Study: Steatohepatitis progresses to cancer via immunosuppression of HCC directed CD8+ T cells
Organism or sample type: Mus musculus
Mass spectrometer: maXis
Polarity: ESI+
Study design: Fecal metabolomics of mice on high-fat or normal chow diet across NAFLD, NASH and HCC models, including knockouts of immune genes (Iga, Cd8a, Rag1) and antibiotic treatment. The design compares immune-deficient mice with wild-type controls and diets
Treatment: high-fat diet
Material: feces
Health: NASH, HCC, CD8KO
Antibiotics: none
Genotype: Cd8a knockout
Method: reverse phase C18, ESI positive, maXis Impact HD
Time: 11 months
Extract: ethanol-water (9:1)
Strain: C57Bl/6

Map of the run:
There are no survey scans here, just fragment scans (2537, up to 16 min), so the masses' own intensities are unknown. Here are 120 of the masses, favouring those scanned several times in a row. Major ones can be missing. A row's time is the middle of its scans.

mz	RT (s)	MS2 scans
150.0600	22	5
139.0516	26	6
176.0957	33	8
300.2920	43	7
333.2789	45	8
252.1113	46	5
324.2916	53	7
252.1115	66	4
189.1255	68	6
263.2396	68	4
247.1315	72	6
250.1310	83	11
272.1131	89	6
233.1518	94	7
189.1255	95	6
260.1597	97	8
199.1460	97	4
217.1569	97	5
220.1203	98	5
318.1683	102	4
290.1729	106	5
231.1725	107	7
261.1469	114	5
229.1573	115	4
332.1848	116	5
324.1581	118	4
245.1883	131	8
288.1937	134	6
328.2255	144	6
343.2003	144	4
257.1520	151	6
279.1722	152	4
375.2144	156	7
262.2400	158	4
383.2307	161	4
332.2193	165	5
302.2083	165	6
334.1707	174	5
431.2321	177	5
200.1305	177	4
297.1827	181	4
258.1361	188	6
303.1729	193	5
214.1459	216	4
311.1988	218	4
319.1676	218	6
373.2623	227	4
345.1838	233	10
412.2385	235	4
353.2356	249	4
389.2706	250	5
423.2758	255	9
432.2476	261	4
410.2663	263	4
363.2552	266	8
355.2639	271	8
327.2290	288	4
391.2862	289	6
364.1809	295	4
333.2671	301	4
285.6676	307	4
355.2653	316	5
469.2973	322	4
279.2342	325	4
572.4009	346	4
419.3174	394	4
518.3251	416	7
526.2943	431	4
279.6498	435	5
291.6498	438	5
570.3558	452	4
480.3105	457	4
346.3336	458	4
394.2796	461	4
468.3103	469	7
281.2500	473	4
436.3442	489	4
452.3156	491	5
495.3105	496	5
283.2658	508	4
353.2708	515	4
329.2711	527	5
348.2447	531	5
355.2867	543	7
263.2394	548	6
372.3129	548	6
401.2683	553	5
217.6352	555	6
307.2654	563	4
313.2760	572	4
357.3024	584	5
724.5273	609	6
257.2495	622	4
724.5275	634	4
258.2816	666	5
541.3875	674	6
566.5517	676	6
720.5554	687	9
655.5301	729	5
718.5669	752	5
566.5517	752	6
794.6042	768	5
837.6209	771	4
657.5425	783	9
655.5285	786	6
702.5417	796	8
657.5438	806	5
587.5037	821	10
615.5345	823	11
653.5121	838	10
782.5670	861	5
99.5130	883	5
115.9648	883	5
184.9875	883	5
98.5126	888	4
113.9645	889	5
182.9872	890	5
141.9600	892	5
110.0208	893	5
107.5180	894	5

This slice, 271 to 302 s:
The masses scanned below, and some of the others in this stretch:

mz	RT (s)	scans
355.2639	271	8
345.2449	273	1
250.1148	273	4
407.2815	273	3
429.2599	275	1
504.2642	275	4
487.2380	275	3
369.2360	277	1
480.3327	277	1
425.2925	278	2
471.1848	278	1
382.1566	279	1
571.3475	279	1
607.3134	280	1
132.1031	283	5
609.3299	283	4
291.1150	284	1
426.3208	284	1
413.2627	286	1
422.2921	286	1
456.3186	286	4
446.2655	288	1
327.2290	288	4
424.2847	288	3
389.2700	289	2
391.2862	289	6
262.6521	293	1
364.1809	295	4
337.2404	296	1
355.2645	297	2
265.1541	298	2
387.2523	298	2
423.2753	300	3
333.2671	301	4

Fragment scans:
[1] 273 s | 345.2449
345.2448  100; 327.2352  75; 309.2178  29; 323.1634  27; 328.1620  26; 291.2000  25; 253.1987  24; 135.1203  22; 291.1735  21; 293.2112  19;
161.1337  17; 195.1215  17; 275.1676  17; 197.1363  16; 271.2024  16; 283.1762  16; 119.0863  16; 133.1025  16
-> Ion formula probably C22H33O3+. Much of the strong signal is not assigned to this ion.

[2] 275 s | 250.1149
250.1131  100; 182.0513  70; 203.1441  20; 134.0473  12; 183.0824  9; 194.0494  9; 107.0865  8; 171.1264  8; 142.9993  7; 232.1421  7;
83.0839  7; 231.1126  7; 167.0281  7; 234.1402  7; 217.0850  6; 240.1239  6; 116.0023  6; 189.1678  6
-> [M+H]+ of C11H15N5S; best candidate, uncertain: N-(3-methylbut-2-enyl)-2-methylsulfanyl-7H-purin-6-amine, CSc1nc(NCC=C(C)C)c2[nH]cnc2n1. A better scan would help confirm this. (p = 0.54).
Chance of each structure for C11H15N5S [M+H]+:
  54% N-(3-methylbut-2-enyl)-2-methylsulfanyl-7H-purin-6-amine, CSc1nc(NCC=C(C)C)c2[nH]cnc2n1
  46% none of these
Annotated peaks:
  107.0865 = C8H11+ (loss of C3H5N5S)
  134.0473 = C5H4N5+ (loss of C6H12S)
  182.0513 = C6H8N5S+ (loss of C5H8)
  194.0494 = C7H8N5S+ (loss of C4H8)
  250.1131 = C11H16N5S+ precursor

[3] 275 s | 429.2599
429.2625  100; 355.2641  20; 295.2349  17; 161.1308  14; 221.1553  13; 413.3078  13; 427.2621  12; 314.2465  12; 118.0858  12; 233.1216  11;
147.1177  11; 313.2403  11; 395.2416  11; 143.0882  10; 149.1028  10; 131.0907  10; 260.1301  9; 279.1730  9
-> Ion formula probably C24H38NaO5+. Another ion of the same compound would help confirm this.

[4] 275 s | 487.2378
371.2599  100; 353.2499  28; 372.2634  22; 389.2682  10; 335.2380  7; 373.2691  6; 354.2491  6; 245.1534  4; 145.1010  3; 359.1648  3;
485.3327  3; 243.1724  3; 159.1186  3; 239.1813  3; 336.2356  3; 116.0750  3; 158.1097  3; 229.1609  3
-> Ion C24H39O8S+, likely [M+H]+ of C24H38O8S; structure open. (p = 0.77). Class: Steroids and steroid derivatives.
Chance of each structure for C24H38O8S [M+H]+:
  32% CC(CCC(=O)O)C1CCC2C3C(OS(=O)(=O)O)CC4CC(=O)CCC4(C)C3CC(O)C12C
  4% CC(CCC(=O)O)C1CCC2C3C(O)CC4CC(=O)CCC4(C)C3CC(OS(=O)(=O)O)C12C (in silico)
  3% CC(CCC(=O)O)C1CCC2C3C(O)C=C4CC(OS(=O)(=O)O)CCC4(C)C3CC(O)C12C (in silico)
  61% none of these
Annotated peaks:
  353.2499 = C21H37O2S+ (loss of C3H2O6)
  371.2599 = C21H39O3S+ (loss of C3O5)
  389.2682 = C24H37O4+ (loss of H2O4S)

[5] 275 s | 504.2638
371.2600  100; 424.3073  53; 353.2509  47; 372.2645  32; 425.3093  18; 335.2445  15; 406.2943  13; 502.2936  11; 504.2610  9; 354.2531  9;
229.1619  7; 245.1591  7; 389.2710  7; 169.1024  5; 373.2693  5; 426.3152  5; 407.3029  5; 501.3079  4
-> Elutes with scan 4, and the two masses fit one molecule, C24H38O8S, as [M+H]+ there and [M+NH4]+ here. That would make the ion C24H42NO8S+.
Annotated peaks:
  169.1024 = C13H13+
  229.1619 = C13H25OS+
  245.1591 = C13H25O2S+
  353.2509 = C21H37O2S+ (loss of C3H5NO6)
  371.2600 = C21H39O3S+ (loss of C3H3NO5)
  389.2710 = C21H41O4S+ (loss of C3HNO4)
  424.3073 = C24H42NO5+ (loss of SO3)
  504.2610 = C24H42NO8S+ precursor

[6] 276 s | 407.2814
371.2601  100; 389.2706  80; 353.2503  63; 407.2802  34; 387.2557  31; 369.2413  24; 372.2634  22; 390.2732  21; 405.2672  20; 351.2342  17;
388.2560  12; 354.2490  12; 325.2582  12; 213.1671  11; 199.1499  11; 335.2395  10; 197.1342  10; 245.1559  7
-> The ion is C24H39O5+. (p = 1.00). Class: Steroids and steroid derivatives.
Annotated peaks:
  197.1342 = C15H17+
  199.1499 = C15H19+
  245.1559 = C16H21O2+ (loss of C8H18O3)
  335.2395 = C24H31O+
  353.2503 = C24H33O2+ (loss of 3 H2O)
  371.2601 = C24H35O3+ (loss of 2 H2O)
  389.2706 = C24H37O4+ (loss of H2O)
  407.2802 = C24H39O5+ precursor

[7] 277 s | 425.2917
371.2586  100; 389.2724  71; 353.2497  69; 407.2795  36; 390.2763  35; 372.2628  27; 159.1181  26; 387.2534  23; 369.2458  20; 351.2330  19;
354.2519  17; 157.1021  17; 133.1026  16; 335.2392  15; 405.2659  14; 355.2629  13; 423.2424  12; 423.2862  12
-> Ion C24H41O6+, likely [M+H]+ of C24H40O6; structure open. (p = 0.95). Class: Steroids and steroid derivatives.
Annotated peaks:
  133.1026 = C10H13+
  157.1021 = C12H13+
  159.1181 = C12H15+
  335.2392 = C24H31O+
  353.2497 = C24H33O2+
  371.2586 = C24H35O3+ (loss of 3 H2O)
  389.2724 = C24H37O4+ (loss of 2 H2O)
  407.2795 = C24H39O5+ (loss of H2O)

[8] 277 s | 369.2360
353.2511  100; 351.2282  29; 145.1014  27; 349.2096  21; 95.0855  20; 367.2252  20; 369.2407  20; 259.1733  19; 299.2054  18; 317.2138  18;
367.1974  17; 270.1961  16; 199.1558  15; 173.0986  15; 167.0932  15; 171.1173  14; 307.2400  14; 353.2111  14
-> Precursor loses H2O to 351.2282. No formula scored well. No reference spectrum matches.

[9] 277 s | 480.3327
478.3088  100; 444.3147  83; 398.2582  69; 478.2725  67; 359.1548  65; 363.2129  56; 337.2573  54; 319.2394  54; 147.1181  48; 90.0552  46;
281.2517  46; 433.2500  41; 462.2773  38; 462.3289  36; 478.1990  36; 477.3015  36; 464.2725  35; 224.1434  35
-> Ion formula probably C27H46NO6+. A better scan would help confirm this.

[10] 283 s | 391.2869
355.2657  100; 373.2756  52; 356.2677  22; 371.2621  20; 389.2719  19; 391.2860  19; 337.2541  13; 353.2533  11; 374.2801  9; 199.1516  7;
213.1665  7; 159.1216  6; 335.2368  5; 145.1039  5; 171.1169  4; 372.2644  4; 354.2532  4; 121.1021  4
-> The ion is C24H39O4+. (p = 1.00). Class: Steroids and steroid derivatives.
Annotated peaks:
  121.1021 = C9H13+
  171.1169 = C13H15+
  213.1665 = C16H21+ (loss of C8H18O4)
  337.2541 = C24H33O+ (loss of 3 H2O)
  355.2657 = C24H35O2+ (loss of 2 H2O)
  373.2756 = C24H37O3+ (loss of H2O)
  391.2860 = C24H39O4+ precursor

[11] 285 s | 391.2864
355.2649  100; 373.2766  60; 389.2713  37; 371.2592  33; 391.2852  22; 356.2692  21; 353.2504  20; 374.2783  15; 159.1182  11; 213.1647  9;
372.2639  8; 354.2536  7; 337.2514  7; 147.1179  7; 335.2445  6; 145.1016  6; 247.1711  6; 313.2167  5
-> The ion is C24H39O4+. (p = 1.00). Class: Steroids and steroid derivatives.
Annotated peaks:
  145.1016 = C11H13+
  147.1179 = C11H15+
  159.1182 = C12H15+
  213.1647 = C16H21+ (loss of C8H18O4)
  247.1711 = C16H23O2+ (loss of C8H16O2)
  313.2167 = C21H29O2+
  337.2514 = C24H33O+ (loss of 3 H2O)
  355.2649 = C24H35O2+ (loss of 2 H2O)
  373.2766 = C24H37O3+ (loss of H2O)
  391.2852 = C24H39O4+ precursor

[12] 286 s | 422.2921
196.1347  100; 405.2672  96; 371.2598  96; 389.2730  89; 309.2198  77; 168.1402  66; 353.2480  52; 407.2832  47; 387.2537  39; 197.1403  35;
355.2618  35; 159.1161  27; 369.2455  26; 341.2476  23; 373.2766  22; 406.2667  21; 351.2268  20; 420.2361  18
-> Ion formula probably C24H40NO5+. (p = 0.80).
Annotated peaks:
  159.1161 = C12H15+
  168.1402 = C10H18NO+
  196.1347 = C11H18NO2+
  309.2198 = C22H29O+
  341.2476 = C23H33O2+
  369.2455 = C24H33O3+ (loss of 2 H2O + NH3)
  387.2537 = C24H35O4+ (loss of H2O + NH3)
  405.2672 = C24H37O5+ (loss of NH3)

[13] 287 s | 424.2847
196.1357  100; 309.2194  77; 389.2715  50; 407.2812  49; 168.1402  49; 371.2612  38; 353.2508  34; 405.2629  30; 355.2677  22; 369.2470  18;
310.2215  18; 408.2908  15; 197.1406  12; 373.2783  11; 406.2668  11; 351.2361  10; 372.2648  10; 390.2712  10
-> Ion C22H38N3O5+, likely [M+H]+ of C22H37N3O5; structure open. (p = 0.95).
Annotated peaks:
  168.1402 = C10H18NO+
  196.1357 = C11H18NO2+
  309.2194 = C17H29N2O3+ (loss of C5H9NO2)

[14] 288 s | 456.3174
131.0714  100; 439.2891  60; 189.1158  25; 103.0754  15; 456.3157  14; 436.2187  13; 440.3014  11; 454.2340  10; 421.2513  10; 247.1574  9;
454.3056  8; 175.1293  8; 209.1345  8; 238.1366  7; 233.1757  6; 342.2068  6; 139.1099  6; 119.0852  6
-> Ion formula probably C21H46NO9+. This spectrum alone may not be enough to confirm it. (p = 0.64).
Annotated peaks:
  103.0754 = C5H11O2+
  119.0852 = C9H11+
  131.0714 = C6H11O3+
  209.1345 = C16H17+
  233.1757 = C12H25O4+
  439.2891 = C21H43O9+ (loss of NH3)
  456.3157 = C21H46NO9+ precursor

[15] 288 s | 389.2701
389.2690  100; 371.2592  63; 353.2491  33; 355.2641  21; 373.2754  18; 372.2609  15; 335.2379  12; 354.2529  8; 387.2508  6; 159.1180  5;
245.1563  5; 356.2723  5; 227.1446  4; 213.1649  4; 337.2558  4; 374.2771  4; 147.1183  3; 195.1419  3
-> The ion is C24H37O4+. (p = 1.00). Class: Steroids and steroid derivatives.
Annotated peaks:
  147.1183 = C11H15+
  159.1180 = C12H15+
  213.1649 = C16H21+ (loss of C8H16O4)
  227.1446 = C16H19O+ (loss of C8H18O3)
  245.1563 = C16H21O2+ (loss of C8H16O2)
  335.2379 = C24H31O+ (loss of 3 H2O)
  353.2491 = C24H33O2+ (loss of 2 H2O)
  371.2592 = C24H35O3+ (loss of H2O)
  389.2690 = C24H37O4+ precursor

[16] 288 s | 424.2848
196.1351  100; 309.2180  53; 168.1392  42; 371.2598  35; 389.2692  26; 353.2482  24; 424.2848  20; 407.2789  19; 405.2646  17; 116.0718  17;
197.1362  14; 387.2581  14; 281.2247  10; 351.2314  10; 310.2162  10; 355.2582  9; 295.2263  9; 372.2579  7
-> Ion C22H38N3O5+, likely [M+H]+ of C22H37N3O5; structure open. (p = 0.95).
Annotated peaks:
  116.0718 = C5H10NO2+
  168.1392 = C10H18NO+
  196.1351 = C11H18NO2+
  281.2247 = C16H29N2O2+ (loss of C6H9NO3)
  309.2180 = C17H29N2O3+ (loss of C5H9NO2)
  351.2314 = C19H31N2O4+ (loss of C3H7NO)
  355.2582 = C19H35N2O4+ (loss of C3H3NO)
  424.2848 = C22H38N3O5+ precursor

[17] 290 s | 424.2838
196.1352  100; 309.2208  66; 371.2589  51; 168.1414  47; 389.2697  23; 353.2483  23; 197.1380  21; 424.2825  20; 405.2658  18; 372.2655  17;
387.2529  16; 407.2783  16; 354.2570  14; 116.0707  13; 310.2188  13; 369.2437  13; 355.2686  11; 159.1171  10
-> Ion C22H38N3O5+, likely [M+H]+ of C22H37N3O5; structure open. (p = 0.95).
Annotated peaks:
  116.0707 = C5H10NO2+
  159.1171 = C12H15+
  196.1352 = C11H18NO2+
  310.2188 = C21H28NO+
  424.2825 = C22H38N3O5+ precursor

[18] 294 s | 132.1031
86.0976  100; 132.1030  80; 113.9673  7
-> Ion C6H14NO2+, likely [M+H]+ of C6H13NO2; structure open. (p = 0.98). Class: Carboxylic acids and derivatives.
Chance of each structure for C6H13NO2 [M+H]+:
  15% Leucine, CC(C)CC(N)C(=O)O
  4% Isoleucine, CCC(C)C(N)C(=O)O
  81% none of these
Annotated peaks:
  86.0976 = C5H12N+ (loss of CH2O2)
  132.1030 = C6H14NO2+ precursor

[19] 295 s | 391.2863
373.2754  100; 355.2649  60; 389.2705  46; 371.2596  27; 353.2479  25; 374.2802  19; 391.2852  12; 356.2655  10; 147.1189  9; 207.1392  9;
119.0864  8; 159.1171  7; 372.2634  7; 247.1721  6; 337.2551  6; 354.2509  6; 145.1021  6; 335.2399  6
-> The ion is C24H39O4+. (p = 1.00). Class: Steroids and steroid derivatives.
Annotated peaks:
  119.0864 = C9H11+
  145.1021 = C11H13+
  147.1189 = C11H15+
  159.1171 = C12H15+
  207.1392 = C13H19O2+ (loss of C11H20O2)
  247.1721 = C16H23O2+ (loss of C8H16O2)
  337.2551 = C24H33O+ (loss of 3 H2O)
  355.2649 = C24H35O2+ (loss of 2 H2O)
  373.2754 = C24H37O3+ (loss of H2O)
  391.2852 = C24H39O4+ precursor

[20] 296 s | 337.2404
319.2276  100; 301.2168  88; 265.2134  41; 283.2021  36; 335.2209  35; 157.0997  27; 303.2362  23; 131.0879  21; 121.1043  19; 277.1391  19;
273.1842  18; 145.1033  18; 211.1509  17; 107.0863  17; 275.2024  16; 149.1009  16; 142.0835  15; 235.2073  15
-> Ion formula probably C20H33O4+.

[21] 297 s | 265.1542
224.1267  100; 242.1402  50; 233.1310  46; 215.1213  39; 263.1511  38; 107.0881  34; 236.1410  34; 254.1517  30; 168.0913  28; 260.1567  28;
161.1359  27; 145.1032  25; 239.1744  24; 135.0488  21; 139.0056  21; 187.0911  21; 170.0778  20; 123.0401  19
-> No formula scored well. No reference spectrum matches.

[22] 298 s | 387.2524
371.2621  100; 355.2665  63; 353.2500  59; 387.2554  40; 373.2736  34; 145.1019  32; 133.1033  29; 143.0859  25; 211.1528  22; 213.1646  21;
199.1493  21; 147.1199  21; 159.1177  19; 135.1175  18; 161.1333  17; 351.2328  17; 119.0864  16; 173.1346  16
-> The ion is C24H35O4+. May be an in-source fragment.

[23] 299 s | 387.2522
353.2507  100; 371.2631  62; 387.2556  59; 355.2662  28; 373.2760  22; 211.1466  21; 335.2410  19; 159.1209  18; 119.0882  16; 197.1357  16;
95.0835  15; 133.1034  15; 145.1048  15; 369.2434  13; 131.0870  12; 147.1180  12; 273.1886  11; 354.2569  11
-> The ion is C24H35O4+. May be an in-source fragment.

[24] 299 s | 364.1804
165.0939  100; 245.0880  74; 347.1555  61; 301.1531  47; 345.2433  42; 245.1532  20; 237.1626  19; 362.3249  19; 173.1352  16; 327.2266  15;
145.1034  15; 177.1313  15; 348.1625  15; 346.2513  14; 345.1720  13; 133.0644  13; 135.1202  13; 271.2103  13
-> The ion is C16H30NO6S+. A better scan would help confirm this. (p = 0.93).
Annotated peaks:
  133.0644 = C9H9O+
  165.0939 = C7H17O2S+ (loss of C9H13NO4)
  173.1352 = C10H21S+ (loss of C6H9NO6)
  177.1313 = C9H21OS+ (loss of C7H9NO5)
  347.1555 = C16H27O6S+ (loss of NH3)

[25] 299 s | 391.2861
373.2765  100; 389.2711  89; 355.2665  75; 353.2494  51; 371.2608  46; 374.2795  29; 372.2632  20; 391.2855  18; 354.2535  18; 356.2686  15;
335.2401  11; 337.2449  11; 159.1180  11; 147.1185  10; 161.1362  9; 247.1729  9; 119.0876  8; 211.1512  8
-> The ion is C24H39O4+.

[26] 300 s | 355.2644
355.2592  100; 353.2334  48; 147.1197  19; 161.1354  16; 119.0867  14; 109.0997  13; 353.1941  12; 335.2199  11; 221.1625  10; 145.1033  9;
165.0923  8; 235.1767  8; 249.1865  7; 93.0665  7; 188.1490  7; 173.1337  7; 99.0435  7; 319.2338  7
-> Small ions: 173.1337 C13H17+, 119.0867 C9H11+. No formula scored well. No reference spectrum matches.

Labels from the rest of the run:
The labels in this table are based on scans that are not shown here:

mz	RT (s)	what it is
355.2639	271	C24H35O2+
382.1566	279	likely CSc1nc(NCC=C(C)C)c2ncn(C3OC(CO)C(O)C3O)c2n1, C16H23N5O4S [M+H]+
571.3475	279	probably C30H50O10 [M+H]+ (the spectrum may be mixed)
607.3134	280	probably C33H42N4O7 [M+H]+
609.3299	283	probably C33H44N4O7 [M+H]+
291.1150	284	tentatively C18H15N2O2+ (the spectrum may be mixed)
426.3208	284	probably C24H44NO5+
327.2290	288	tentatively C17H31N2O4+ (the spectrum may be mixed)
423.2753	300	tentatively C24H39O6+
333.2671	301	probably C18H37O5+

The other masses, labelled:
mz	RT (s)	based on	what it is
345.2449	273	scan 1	tentatively C22H33O3+ (the spectrum may be mixed)
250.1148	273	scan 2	tentatively N-(3-methylbut-2-enyl)-2-methylsulfanyl-7H-purin-6-amine, C11H15N5S [M+H]+
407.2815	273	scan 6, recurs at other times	C24H39O5+ (perhaps background, or a peak's tail)
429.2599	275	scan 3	tentatively C24H38NaO5+
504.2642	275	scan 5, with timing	probably [M+NH4]+ of the molecule that gives 487.2380 (C24H38O8S)
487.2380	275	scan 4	probably C24H38O8S [M+H]+
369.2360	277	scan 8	not assigned
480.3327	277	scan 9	tentatively C27H46NO6+
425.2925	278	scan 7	probably C24H40O6 [M+H]+
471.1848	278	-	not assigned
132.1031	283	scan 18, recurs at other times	probably C6H13NO2 [M+H]+ (perhaps background, or a peak's tail)
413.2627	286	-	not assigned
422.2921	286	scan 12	tentatively C24H40NO5+
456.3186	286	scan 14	tentatively C21H46NO9+
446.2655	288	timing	probably [M+Na]+ of the molecule that gives 424.2847 (C22H37N3O5)
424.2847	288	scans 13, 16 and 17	probably C22H37N3O5 [M+H]+
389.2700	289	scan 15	C24H37O4+
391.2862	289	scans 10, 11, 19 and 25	C24H39O4+
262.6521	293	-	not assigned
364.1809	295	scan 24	probably C16H30NO6S+
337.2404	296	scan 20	tentatively C20H33O4+
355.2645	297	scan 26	not assigned
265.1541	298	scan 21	not assigned
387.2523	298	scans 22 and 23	probably C24H35O4+

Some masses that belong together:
- At 275 s, 2 masses probably come from one molecule, C24H38O8S: 487.2380 [M+H]+ and 504.2642 [M+NH4]+.
- At 288 s, 2 masses probably come from one molecule, C22H37N3O5: 424.2847 [M+H]+ and 446.2655 [M+Na]+.